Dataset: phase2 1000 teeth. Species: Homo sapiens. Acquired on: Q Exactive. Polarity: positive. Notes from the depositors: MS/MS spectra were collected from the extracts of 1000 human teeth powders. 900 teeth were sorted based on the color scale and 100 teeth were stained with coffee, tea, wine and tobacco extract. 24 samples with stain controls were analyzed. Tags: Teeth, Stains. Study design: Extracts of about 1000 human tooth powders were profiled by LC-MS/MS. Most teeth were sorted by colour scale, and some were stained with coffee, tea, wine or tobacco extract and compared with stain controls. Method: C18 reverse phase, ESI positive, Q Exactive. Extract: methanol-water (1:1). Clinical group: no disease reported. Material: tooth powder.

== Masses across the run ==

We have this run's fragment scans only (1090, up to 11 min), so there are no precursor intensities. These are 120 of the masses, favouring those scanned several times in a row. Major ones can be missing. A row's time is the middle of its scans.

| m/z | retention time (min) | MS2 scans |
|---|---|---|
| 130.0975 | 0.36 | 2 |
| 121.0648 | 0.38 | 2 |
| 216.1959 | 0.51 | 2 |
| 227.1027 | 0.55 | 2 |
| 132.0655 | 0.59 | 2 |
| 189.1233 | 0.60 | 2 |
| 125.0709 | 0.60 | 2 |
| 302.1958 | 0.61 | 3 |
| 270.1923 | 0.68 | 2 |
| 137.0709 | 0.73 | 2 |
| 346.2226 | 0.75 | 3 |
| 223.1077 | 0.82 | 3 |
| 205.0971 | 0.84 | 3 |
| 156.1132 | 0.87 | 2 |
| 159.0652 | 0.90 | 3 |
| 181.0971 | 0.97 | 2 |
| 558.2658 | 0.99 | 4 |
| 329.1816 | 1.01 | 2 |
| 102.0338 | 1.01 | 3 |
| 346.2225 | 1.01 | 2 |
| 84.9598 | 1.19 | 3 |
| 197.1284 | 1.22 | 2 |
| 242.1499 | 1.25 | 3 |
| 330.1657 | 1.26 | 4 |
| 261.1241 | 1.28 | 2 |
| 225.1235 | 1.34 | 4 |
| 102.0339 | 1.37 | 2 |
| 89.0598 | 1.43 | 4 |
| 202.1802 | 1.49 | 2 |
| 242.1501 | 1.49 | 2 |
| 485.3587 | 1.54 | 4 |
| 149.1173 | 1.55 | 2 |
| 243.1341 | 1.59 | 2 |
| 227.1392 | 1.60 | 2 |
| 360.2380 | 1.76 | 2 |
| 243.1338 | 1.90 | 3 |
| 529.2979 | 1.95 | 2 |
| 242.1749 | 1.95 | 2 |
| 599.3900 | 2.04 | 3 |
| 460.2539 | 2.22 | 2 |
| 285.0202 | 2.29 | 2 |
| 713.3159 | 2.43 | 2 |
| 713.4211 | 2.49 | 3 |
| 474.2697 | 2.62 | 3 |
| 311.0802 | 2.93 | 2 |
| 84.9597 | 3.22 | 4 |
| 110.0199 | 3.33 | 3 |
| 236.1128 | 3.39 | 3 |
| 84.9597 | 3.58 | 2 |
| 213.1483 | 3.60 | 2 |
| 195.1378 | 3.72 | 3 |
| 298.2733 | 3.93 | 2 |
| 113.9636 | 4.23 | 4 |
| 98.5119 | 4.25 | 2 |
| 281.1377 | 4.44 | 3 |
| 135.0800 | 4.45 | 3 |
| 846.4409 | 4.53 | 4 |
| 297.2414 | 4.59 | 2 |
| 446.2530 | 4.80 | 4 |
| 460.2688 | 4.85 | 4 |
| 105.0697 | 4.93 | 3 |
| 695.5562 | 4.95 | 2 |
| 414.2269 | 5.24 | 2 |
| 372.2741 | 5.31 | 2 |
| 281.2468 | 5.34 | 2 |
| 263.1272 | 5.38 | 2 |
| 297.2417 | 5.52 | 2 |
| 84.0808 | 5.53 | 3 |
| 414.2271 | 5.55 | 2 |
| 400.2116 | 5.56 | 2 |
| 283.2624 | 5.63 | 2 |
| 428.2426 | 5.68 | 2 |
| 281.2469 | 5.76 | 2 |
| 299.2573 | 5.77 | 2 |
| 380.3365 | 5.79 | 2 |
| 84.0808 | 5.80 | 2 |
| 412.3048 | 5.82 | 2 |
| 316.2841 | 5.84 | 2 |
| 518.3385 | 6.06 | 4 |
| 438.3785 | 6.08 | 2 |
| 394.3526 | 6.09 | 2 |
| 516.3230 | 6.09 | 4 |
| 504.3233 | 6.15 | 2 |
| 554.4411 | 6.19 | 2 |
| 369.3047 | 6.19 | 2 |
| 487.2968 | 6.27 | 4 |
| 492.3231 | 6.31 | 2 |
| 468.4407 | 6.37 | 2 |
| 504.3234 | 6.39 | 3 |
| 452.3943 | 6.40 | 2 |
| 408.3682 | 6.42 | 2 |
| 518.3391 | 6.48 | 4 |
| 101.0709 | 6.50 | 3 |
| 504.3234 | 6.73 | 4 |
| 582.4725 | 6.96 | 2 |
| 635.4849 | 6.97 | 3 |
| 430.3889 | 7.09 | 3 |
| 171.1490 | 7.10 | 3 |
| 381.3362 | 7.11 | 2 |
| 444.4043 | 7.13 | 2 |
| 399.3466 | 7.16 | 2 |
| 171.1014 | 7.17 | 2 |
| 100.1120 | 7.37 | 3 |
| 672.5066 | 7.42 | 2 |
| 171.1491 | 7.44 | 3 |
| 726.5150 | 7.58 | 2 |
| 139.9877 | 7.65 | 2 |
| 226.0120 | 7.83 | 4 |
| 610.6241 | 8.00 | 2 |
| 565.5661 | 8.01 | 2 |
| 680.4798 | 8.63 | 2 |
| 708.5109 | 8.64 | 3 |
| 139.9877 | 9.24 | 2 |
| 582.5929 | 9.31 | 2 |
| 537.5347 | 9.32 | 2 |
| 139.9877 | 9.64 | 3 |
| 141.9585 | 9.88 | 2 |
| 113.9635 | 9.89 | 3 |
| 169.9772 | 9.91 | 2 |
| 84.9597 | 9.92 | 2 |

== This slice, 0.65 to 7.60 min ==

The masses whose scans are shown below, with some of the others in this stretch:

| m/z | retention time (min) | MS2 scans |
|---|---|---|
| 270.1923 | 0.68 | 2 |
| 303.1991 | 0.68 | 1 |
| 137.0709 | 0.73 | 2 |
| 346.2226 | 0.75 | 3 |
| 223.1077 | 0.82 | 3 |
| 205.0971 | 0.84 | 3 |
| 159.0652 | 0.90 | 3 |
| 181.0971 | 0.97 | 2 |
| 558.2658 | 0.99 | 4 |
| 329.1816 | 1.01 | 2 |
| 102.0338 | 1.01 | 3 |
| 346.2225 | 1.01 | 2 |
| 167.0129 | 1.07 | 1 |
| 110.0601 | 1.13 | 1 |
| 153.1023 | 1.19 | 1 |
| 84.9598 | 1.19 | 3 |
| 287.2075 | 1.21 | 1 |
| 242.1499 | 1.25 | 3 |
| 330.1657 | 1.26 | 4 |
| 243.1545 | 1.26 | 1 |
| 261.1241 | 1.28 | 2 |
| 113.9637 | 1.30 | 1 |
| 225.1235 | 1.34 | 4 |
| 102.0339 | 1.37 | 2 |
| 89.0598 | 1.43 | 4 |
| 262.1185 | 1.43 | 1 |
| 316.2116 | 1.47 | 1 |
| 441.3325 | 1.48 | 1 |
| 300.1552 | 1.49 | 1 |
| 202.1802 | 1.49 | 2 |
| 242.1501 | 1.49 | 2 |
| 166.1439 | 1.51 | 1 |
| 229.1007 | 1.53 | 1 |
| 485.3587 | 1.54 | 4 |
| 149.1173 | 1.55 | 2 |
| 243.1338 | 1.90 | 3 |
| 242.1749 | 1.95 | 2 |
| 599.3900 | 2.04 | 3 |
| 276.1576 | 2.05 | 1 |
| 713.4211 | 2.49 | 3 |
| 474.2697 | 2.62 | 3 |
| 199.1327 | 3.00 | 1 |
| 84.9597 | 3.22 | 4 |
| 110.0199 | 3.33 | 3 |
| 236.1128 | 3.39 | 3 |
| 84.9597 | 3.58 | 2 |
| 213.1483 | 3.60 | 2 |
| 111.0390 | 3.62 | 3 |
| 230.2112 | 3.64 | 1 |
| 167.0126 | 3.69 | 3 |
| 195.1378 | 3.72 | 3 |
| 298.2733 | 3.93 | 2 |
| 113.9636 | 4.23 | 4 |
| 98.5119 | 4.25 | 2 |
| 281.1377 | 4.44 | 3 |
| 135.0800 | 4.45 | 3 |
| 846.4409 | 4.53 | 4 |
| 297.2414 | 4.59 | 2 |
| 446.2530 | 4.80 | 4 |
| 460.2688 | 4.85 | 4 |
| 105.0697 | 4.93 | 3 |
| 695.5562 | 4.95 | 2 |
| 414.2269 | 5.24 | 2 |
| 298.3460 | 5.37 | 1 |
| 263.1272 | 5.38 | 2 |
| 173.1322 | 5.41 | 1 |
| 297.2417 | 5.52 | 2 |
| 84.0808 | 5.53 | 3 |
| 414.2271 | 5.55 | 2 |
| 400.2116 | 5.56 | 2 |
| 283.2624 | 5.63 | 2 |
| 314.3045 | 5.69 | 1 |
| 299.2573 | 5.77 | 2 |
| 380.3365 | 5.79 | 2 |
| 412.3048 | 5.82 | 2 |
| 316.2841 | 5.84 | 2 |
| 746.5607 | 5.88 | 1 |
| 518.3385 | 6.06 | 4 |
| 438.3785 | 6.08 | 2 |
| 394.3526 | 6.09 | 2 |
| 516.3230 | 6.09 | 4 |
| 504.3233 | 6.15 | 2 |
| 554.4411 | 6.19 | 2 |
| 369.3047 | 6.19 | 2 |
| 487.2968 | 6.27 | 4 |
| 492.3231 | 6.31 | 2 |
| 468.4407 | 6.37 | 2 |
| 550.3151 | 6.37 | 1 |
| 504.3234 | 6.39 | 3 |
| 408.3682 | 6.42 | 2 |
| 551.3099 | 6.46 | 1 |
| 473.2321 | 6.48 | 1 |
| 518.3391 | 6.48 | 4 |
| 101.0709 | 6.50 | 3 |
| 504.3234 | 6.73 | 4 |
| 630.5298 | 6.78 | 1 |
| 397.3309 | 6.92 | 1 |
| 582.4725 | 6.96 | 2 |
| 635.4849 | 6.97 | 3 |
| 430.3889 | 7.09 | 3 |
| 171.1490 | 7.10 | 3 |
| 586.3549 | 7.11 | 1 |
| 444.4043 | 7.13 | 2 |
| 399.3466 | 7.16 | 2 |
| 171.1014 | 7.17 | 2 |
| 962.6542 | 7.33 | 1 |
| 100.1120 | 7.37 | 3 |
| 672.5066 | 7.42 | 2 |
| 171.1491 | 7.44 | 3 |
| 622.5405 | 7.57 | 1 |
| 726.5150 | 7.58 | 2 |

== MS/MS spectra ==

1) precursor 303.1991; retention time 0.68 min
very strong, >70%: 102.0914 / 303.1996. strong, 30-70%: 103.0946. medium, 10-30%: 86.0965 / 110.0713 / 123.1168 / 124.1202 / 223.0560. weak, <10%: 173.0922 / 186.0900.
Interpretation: Ion C15H28NO5+, likely [M+H]+ of C15H27NO5; structure open. What was isolated is the M+1 isotope of that ion. Estimated probability 0.76.

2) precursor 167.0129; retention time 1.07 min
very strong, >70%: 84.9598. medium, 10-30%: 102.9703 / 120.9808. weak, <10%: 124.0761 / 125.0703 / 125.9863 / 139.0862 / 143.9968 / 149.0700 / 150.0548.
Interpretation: Likely inorganic or metal-containing ion. Estimated probability 0.80.

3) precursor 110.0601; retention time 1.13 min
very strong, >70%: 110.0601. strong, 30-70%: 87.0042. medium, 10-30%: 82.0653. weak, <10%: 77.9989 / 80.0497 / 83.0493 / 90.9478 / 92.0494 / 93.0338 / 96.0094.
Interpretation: Best ion formula, uncertain: C6H8NO+.

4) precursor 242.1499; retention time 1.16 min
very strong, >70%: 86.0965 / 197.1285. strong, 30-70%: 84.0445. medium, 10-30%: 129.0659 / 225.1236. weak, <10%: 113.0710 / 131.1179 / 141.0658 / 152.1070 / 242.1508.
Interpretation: [M+H]+ of C11H19N3O3; a weak lead is CC(C)CC1NC(=O)C(CCC(N)=O)NC1=O or something close to it. Estimated probability 0.63. Likely class: Carboxylic acids and derivatives.
Peak assignments: 84.0445 C4H6NO+; 86.0965 C5H12N+; 129.0659 C5H9N2O2+; 141.0658 C6H9N2O2+; 197.1285 C10H17N2O2+ loss of CH3NO; 225.1236 C11H17N2O3+ loss of NH3; 242.1508 precursor

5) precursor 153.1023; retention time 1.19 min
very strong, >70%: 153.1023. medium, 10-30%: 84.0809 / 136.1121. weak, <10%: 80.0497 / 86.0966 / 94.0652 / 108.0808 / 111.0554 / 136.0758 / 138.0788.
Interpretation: Ion C8H13N2O+, likely [M+H]+ of C8H12N2O; structure open. Estimated probability 0.94.
Peak assignments: 80.0497 C5H6N+ loss of C3H7NO; 84.0809 C5H10N+ loss of C3H3NO; 86.0966 C5H12N+ loss of C3HNO; 94.0652 C6H8N+ loss of C2H5NO; 108.0808 C7H10N+ loss of CH3NO; 111.0554 C5H7N2O+ loss of C3H6; 136.0758 C8H10NO+ loss of NH3; 138.0788 C7H10N2O+•; 153.1023 precursor

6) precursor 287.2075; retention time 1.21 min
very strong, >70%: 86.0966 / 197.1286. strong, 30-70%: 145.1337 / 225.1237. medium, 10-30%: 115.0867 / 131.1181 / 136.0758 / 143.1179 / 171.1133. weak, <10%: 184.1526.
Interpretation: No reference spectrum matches. Formula candidates: C13H27N4O3+ 0.88. If right, neutral C13H26N4O3, [M+H]+. If C13H27N4O3+: assigned ions: 197.1286 C10H17N2O2+, 171.1133 C8H15N2O2+, 145.1337 C7H17N2O+, 143.1179 C7H15N2O+, 136.0758 C8H10NO+, 131.1181 C6H15N2O+, 115.0867 C5H11N2O+, 86.0966 C5H12N+.

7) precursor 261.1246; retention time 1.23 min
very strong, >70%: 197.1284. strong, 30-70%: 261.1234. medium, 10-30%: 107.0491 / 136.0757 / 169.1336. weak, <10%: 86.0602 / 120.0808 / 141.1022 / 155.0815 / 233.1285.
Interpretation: Ion C14H17N2O3+, likely [M+H]+ of C14H16N2O3; structure open.

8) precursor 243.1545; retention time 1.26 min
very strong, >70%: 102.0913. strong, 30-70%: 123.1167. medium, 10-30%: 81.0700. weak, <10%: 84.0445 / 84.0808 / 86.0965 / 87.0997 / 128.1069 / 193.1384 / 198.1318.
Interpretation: Best ion formula, uncertain: C8H23N2O6+. This ion alone may not settle the call. Estimated probability 0.59.
Peak assignments: 81.0700 C6H9+; 84.0808 C5H10N+; 86.0965 C5H12N+; 102.0913 C5H12NO+; 128.1069 C7H14NO+

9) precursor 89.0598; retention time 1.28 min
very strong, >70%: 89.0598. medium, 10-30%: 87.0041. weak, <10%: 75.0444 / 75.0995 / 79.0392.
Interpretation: Ion C4H9O2+, likely [M+H]+ of C4H8O2; structure open.

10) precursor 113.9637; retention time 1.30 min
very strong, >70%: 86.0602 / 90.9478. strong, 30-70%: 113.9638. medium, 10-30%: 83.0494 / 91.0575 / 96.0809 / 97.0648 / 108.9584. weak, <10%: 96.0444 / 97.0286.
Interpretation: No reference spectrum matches. No confident formula.

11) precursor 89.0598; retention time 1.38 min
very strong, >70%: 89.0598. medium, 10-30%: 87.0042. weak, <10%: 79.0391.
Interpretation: Best ion formula, uncertain: C4H9O2+. A better scan would help confirm this.

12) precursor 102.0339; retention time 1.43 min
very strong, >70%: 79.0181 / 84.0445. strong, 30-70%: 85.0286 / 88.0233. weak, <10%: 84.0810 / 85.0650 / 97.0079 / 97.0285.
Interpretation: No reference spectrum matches. No confident formula.

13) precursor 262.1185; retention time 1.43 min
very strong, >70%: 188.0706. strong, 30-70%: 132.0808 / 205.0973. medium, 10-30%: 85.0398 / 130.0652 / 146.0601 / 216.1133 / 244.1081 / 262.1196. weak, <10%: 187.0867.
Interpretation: [M+H]+ of C13H15N3O3; a weak lead is Glycyl-tryptophan, NCC(=O)NC(Cc1c[nH]c2ccccc12)C(=O)O or something close to it. Estimated probability 0.68. Likely class: Carboxylic acids and derivatives.
Peak assignments: 85.0398 C3H5N2O+; 130.0652 C9H8N+; 132.0808 C9H10N+; 146.0601 C9H8NO+; 187.0867 C11H11N2O+ loss of C2H5NO2; 188.0706 C11H10NO2+ loss of C2H6N2O; 205.0973 C11H13N2O2+ loss of C2H3NO; 216.1133 C12H14N3O+ loss of CH2O2; 244.1081 C13H14N3O2+ loss of H2O; 262.1196 precursor

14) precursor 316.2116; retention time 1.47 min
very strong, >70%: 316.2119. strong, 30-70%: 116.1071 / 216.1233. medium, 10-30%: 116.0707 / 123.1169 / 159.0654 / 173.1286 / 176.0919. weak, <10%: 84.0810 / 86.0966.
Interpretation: Tentatively COC(=O)CCC(=O)OCCN1C(C)(C)CC(O)CC1(C)C (C16H29NO5, [M+H]+). Estimated probability 0.67.
Candidates for C16H29NO5 [M+H]+, with the chance of each: COC(=O)CCC(=O)OCCN1C(C)(C)CC(O)CC1(C)C, p=0.67; C=C(CC(=O)OC)OOCCN1C(C)(C)CC(O)CC1(C)C, p=0.07; COC(=O)CCC(=O)OCCN1C(C)(C)CCC(O)C1(C)C, p=0.03; none of these, p=0.23
Peak assignments: 84.0810 C5H10N+; 86.0966 C5H12N+; 116.0707 C5H10NO2+; 116.1071 C6H14NO+; 123.1169 C9H15+; 159.0654 C7H11O4+; 176.0919 C7H14NO4+; 216.1233 C10H18NO4+; 316.2119 precursor

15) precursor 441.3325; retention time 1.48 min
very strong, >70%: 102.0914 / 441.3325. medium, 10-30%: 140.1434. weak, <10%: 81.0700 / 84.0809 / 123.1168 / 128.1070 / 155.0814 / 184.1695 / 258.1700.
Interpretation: Ion C24H45N2O5+, likely [M+H]+ of C24H44N2O5; structure open. Estimated probability 0.89. Likely class: Piperidines.
Candidates for C24H44N2O5 [M+H]+, with the chance of each: CC1(C)CC(OC(=O)CCC(=O)OC2CC(C)(C)N(CCO)C(C)(C)C2)CC(C)(C)N1 (in silico), p=0.16; none of these, p=0.84
Peak assignments: 84.0809 C5H10N+; 102.0914 C5H12NO+; 123.1168 C9H15+; 128.1070 C7H14NO+; 140.1434 C9H18N+; 184.1695 C11H22NO+; 258.1700 C13H24NO4+; 441.3325 precursor

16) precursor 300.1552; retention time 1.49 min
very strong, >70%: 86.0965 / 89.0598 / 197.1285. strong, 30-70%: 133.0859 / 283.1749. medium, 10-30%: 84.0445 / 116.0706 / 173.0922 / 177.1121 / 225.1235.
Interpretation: Ion C13H22N3O5+, likely [M+H]+ of C13H21N3O5; structure open. Estimated probability 0.86.
Peak assignments: 84.0445 C4H6NO+; 86.0965 C5H12N+; 89.0598 C4H9O2+; 116.0706 C5H10NO2+; 133.0859 C6H13O3+; 173.0922 C7H13N2O3+; 177.1121 C8H17O4+; 197.1285 C10H17N2O2+; 225.1235 C11H17N2O3+ loss of C2H5NO2

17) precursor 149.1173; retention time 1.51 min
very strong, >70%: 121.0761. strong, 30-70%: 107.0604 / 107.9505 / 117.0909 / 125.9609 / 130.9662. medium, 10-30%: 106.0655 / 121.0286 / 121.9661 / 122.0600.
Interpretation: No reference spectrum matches. No confident formula. Losses from the precursor: CH4O to 117.0909.

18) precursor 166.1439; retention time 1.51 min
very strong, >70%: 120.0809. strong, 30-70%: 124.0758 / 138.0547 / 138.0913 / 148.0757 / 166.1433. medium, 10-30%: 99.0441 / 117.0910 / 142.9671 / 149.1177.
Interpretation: Best ion formula, uncertain: C7H20NO3+. A better scan would help confirm this.

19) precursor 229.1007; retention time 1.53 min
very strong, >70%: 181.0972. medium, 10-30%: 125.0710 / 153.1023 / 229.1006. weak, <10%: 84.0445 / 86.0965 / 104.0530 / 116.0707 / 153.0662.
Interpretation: [M+H]+ of C10H16N2O2S; a weak lead is cyclo(methionylpropyl), CSCCC1NC(=O)C2CCCN2C1=O or something close to it. Estimated probability 0.59.
Peak assignments: 116.0707 C5H10NO2+; 125.0710 C6H9N2O+; 153.1023 C8H13N2O+ loss of C2H4OS; 181.0972 C9H13N2O2+ loss of CH4S; 229.1006 precursor

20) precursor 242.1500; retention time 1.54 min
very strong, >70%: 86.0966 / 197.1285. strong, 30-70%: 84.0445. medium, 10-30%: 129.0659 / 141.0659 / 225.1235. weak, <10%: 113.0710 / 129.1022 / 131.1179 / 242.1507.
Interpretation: [M+H]+ of C11H19N3O3; a weak lead is CC(C)CC1NC(=O)C(CCC(N)=O)NC1=O or something close to it. Estimated probability 0.63. Likely class: Carboxylic acids and derivatives.
Peak assignments: 84.0445 C4H6NO+; 86.0966 C5H12N+; 129.0659 C5H9N2O2+; 141.0659 C6H9N2O2+; 197.1285 C10H17N2O2+ loss of CH3NO; 225.1235 C11H17N2O3+ loss of NH3; 242.1507 precursor

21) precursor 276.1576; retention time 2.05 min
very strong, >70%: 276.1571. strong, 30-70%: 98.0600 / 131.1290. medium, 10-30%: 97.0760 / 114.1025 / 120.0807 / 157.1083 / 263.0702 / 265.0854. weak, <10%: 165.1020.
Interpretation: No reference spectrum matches. No confident formula. Small ions: 157.1083 C6H13N4O+, 131.1290 C5H15N4+, 120.0807 C8H10N+, 114.1025 C5H12N3+, 97.0760 C5H9N2+.

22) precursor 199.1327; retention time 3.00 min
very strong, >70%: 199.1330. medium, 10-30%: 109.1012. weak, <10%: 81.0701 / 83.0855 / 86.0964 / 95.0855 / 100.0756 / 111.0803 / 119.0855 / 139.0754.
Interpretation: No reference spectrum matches. No confident formula. Small ions: 109.1012 C8H13+, 95.0855 C7H11+, 83.0855 C6H11+, 81.0701 C6H9+.

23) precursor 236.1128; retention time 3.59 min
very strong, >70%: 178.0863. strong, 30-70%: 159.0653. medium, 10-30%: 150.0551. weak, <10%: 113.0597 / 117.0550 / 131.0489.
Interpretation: Composition C9H18NO6+; not identified further. Much of the strong signal is not assigned to this ion.

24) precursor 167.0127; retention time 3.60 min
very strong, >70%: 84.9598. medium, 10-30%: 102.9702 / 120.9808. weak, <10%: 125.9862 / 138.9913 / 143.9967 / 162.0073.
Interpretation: Likely inorganic or metal-containing ion. Estimated probability 0.80.

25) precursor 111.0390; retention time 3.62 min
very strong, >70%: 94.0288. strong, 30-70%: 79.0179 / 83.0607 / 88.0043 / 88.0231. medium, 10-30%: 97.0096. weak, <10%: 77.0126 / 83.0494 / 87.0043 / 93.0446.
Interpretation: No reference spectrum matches. No confident formula.

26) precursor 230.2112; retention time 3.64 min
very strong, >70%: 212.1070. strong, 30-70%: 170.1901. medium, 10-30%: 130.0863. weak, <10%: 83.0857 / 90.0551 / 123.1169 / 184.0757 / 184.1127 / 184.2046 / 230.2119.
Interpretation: Ion C13H28NO2+, likely [M+H]+ of C13H27NO2; structure open.

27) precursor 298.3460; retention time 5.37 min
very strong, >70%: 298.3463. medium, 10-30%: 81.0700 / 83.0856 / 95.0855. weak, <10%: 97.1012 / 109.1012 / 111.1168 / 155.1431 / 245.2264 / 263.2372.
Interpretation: Best ion formula, uncertain: C20H44N+.

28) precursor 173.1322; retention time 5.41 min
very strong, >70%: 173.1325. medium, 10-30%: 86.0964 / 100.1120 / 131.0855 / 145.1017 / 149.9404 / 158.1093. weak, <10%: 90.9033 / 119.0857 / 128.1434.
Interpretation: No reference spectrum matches. No confident formula. Losses from the precursor: C2H4 to 145.1017, C3H6 to 131.0855. Small ions: 145.1017 C11H13+, 131.0855 C10H11+, 119.0857 C9H11+.

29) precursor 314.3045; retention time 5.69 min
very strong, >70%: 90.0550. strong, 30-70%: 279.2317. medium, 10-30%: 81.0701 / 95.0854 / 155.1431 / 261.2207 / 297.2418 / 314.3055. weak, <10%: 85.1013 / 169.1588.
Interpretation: Best ion formula, uncertain: C19H40NO2+. Estimated probability 0.59.
Peak assignments: 81.0701 C6H9+; 85.1013 C6H13+; 90.0550 C3H8NO2+; 95.0854 C7H11+; 155.1431 C10H19O+; 169.1588 C11H21O+; 314.3055 precursor

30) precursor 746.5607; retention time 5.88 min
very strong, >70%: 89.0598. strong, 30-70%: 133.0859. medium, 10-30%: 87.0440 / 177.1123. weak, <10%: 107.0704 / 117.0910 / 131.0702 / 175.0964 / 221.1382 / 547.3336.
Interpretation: Best ion formula, uncertain: C37H80NO13+. Estimated probability 0.66. Likely class: Organooxygen compounds.
Candidates for C37H76O13 [M+NH4]+, with the chance of each: CCCCCCCCCCCCCOCCOCCOCCOCCOCCOCCOCCOCCOCCOCCOCCOCCO, p=0.16; CCCCCCCCCCCC(C)OCCOCCOCCOCCOCCOCCOCCOCCOCCOCCOCCOCCO (in silico), p=0.06; none of these, p=0.78
Peak assignments: 87.0440 C4H7O2+; 89.0598 C4H9O2+; 133.0859 C6H13O3+; 177.1123 C8H17O4+; 547.3336 C24H51O13+

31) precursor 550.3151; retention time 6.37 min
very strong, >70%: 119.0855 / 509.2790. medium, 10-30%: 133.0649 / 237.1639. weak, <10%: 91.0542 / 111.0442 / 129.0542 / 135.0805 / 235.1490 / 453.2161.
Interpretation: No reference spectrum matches. Formula candidates: C33H44NO6+ 0.79. If C33H44NO6+: fragment formulas: 237.1639 C18H21+, 135.0805 C9H11O+, 133.0649 C9H9O+, 119.0855 C9H11+.

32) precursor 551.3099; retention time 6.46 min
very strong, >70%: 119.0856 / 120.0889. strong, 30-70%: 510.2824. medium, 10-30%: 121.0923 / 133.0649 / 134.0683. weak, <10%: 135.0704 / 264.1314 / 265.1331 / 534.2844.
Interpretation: Best ion formula, uncertain: C28H49NaO7P+. This ion alone may not settle the call. Much of the strong signal is not assigned to this ion.

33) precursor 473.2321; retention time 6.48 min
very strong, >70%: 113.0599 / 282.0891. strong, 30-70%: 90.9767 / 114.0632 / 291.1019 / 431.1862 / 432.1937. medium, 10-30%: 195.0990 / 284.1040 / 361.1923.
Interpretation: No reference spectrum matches. No confident formula. Losses from the precursor: C3H6 to 431.1862. Small ions: 113.0599 C6H9O2+.

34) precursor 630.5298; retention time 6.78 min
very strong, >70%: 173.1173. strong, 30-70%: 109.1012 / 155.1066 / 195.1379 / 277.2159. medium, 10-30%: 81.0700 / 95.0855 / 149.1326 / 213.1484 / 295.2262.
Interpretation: Best ion formula, uncertain: C36H72NO7+.
Peak assignments: 81.0700 C6H9+; 95.0855 C7H11+; 109.1012 C8H13+; 149.1326 C11H17+; 155.1066 C9H15O2+; 173.1173 C9H17O3+; 195.1379 C12H19O2+; 213.1484 C12H21O3+; 277.2159 C18H29O2+; 295.2262 C18H31O3+

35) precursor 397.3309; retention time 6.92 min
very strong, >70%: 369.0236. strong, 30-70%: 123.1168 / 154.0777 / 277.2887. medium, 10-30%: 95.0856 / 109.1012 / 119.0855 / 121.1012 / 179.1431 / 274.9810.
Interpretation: Composition C24H45O4+; not identified further. Estimated probability 0.99.
Peak assignments: 95.0856 C7H11+; 109.1012 C8H13+; 119.0855 C9H11+; 121.1012 C9H13+; 123.1168 C9H15+; 179.1431 C12H19O+; 277.2887 C20H37+

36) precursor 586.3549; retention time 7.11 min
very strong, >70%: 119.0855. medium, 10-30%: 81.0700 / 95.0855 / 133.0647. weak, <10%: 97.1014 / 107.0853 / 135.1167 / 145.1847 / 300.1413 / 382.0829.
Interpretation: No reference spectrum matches. No confident formula. Small ions: 135.1167 C10H15+, 119.0855 C9H11+, 107.0853 C8H11+, 97.1014 C7H13+, 95.0855 C7H11+, 81.0700 C6H9+.

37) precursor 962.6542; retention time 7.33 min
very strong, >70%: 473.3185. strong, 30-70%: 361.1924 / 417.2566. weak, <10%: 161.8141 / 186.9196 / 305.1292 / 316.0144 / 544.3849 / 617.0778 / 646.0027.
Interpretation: Ion C58H94NO6P2+, likely [2M+NH4]+ of C29H45O3P; structure open. Estimated probability 0.87. Likely class: Benzene and substituted derivatives. This ion alone may not settle the call.
Peak assignments: 361.1924 C21H30O3P+

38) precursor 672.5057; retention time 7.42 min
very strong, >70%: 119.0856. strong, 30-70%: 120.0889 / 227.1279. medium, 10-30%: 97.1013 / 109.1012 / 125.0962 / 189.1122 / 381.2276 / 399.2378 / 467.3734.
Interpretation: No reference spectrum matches. No confident formula. Small ions: 125.0962 C8H13O+, 119.0856 C9H11+, 109.1012 C8H13+, 97.1013 C7H13+.

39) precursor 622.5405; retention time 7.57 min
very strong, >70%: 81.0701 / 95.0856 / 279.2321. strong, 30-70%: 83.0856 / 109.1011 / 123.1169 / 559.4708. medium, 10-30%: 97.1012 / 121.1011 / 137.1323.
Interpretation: Best ion formula, uncertain: C38H72NO5+.
Peak assignments: 81.0701 C6H9+; 83.0856 C6H11+; 95.0856 C7H11+; 97.1012 C7H13+; 109.1011 C8H13+; 121.1011 C9H13+; 123.1169 C9H15+; 137.1323 C10H17+; 279.2321 C18H31O2+; 559.4708 C36H63O4+

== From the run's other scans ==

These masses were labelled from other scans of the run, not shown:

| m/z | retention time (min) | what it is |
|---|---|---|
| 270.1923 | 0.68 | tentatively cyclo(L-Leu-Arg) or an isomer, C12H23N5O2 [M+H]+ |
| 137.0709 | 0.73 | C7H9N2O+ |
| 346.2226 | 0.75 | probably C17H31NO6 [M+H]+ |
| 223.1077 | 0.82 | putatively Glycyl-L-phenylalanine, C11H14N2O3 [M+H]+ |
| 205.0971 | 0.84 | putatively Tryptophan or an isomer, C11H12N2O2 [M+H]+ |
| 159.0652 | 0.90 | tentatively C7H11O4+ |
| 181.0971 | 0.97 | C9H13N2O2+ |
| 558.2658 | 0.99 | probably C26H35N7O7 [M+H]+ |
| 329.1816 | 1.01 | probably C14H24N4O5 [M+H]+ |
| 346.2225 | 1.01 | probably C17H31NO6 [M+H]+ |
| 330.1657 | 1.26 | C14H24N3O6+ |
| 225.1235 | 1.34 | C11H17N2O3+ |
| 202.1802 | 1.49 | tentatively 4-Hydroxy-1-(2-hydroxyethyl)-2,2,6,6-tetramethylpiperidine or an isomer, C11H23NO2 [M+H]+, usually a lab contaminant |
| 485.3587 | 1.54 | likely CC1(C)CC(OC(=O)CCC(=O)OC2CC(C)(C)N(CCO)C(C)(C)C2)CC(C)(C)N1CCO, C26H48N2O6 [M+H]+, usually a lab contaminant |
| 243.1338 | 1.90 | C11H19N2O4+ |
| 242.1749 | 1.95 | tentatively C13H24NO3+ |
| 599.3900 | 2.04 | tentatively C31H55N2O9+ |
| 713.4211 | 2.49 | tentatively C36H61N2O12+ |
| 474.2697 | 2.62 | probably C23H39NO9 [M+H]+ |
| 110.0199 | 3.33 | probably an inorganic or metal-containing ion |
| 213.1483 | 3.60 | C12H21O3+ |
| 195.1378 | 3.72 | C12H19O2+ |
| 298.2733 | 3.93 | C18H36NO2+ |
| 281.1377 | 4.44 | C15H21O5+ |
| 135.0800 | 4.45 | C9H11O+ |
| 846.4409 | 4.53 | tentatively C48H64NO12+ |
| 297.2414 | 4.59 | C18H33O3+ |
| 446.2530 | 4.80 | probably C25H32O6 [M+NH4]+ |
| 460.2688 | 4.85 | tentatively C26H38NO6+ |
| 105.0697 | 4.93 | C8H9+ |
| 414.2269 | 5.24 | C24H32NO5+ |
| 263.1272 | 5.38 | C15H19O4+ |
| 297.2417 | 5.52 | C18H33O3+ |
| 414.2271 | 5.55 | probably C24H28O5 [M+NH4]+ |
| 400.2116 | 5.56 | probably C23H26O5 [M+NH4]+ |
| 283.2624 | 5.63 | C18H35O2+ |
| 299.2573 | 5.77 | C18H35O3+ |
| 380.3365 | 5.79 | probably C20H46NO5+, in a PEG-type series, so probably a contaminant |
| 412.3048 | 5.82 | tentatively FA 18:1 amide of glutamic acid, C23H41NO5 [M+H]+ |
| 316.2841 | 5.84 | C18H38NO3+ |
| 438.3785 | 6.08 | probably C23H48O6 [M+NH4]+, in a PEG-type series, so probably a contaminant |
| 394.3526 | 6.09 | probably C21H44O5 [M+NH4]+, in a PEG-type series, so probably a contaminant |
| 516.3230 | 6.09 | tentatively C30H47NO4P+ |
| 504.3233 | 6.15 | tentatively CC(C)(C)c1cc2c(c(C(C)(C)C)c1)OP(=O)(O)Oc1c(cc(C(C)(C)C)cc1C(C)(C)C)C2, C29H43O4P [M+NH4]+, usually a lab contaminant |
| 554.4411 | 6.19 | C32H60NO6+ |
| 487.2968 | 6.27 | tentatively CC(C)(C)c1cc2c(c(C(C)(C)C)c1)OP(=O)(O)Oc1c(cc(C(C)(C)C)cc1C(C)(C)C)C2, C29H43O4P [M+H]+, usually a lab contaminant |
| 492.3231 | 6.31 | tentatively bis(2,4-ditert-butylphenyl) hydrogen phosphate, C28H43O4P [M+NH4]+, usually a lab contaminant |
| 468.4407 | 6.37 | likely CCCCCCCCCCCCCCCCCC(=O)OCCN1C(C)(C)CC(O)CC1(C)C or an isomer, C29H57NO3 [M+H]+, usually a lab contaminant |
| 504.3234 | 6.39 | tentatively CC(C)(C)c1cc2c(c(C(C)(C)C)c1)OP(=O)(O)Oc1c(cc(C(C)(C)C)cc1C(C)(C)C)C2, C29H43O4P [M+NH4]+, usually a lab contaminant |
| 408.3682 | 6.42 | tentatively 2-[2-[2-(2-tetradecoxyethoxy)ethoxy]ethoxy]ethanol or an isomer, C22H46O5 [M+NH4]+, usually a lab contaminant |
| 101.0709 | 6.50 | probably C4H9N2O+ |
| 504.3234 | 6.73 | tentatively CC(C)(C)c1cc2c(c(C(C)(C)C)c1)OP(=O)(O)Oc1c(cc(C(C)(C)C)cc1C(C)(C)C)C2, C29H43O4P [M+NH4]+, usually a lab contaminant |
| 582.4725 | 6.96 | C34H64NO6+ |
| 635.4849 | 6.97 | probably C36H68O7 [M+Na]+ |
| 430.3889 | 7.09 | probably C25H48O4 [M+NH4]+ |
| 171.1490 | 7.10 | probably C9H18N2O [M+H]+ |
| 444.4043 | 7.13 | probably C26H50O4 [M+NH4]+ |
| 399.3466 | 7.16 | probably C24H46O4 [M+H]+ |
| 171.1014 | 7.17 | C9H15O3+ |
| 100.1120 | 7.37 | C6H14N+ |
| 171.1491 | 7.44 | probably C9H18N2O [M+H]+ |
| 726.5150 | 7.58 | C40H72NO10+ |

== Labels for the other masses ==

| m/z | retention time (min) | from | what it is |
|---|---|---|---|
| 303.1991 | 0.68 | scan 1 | perhaps an isotope peak of C15H28NO5+ |
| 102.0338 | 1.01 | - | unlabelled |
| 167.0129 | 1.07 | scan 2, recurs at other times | probably an inorganic or metal-containing ion (perhaps background, or a peak's tail) |
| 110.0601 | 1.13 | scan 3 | tentatively C6H8NO+ |
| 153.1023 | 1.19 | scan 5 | probably C8H12N2O [M+H]+ |
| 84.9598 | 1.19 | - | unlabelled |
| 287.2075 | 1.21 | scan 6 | unlabelled |
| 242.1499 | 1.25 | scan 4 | tentatively CC(C)CC1NC(=O)C(CCC(N)=O)NC1=O or an isomer, C11H19N3O3 [M+H]+ |
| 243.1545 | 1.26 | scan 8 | tentatively C8H23N2O6+ |
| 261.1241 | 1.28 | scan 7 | probably C14H16N2O3 [M+H]+ |
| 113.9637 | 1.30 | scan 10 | unlabelled |
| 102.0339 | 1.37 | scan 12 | unlabelled |
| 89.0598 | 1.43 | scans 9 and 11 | probably C4H8O2 [M+H]+ |
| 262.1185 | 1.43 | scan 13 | tentatively Glycyl-tryptophan or an isomer, C13H15N3O3 [M+H]+ |
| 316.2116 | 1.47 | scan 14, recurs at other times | tentatively COC(=O)CCC(=O)OCCN1C(C)(C)CC(O)CC1(C)C, C16H29NO5 [M+H]+, usually a lab contaminant (perhaps background, or a peak's tail) |
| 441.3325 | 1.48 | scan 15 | probably C24H44N2O5 [M+H]+ |
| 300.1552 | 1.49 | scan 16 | probably C13H21N3O5 [M+H]+ |
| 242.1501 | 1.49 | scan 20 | tentatively CC(C)CC1NC(=O)C(CCC(N)=O)NC1=O or an isomer, C11H19N3O3 [M+H]+ |
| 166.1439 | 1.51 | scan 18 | tentatively C7H20NO3+ |
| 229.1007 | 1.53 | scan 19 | tentatively cyclo(methionylpropyl) or an isomer, C10H16N2O2S [M+H]+ |
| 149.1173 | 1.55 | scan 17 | unlabelled |
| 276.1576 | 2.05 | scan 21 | unlabelled |
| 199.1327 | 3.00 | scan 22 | unlabelled |
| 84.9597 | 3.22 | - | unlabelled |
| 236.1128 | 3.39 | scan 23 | probably C9H18NO6+ (the spectrum may be mixed) |
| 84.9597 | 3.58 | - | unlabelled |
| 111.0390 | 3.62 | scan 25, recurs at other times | unlabelled (perhaps background, or a peak's tail) |
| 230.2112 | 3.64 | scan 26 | probably C13H27NO2 [M+H]+ |
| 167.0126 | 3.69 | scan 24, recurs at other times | probably an inorganic or metal-containing ion (perhaps background, or a peak's tail) |
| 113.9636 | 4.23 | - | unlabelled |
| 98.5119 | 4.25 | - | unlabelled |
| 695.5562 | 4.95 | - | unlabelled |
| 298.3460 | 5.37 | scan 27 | tentatively C20H44N+ |
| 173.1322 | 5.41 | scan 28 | unlabelled |
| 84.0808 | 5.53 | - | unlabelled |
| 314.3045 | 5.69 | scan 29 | tentatively C19H40NO2+ |
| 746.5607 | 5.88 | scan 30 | tentatively C37H80NO13+ |
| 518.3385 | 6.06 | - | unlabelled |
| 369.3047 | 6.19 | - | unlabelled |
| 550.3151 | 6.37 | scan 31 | unlabelled |
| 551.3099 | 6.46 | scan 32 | tentatively C28H49NaO7P+ (the spectrum may be mixed) |
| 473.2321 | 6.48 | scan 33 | unlabelled |
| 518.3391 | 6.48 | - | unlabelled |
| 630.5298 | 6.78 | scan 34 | tentatively C36H72NO7+ |
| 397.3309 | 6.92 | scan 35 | C24H45O4+ |
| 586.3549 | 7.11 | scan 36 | unlabelled |
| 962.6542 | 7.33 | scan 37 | probably C29H45O3P [2M+NH4]+ |
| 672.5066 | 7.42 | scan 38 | unlabelled |
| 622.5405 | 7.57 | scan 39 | tentatively C38H72NO5+ |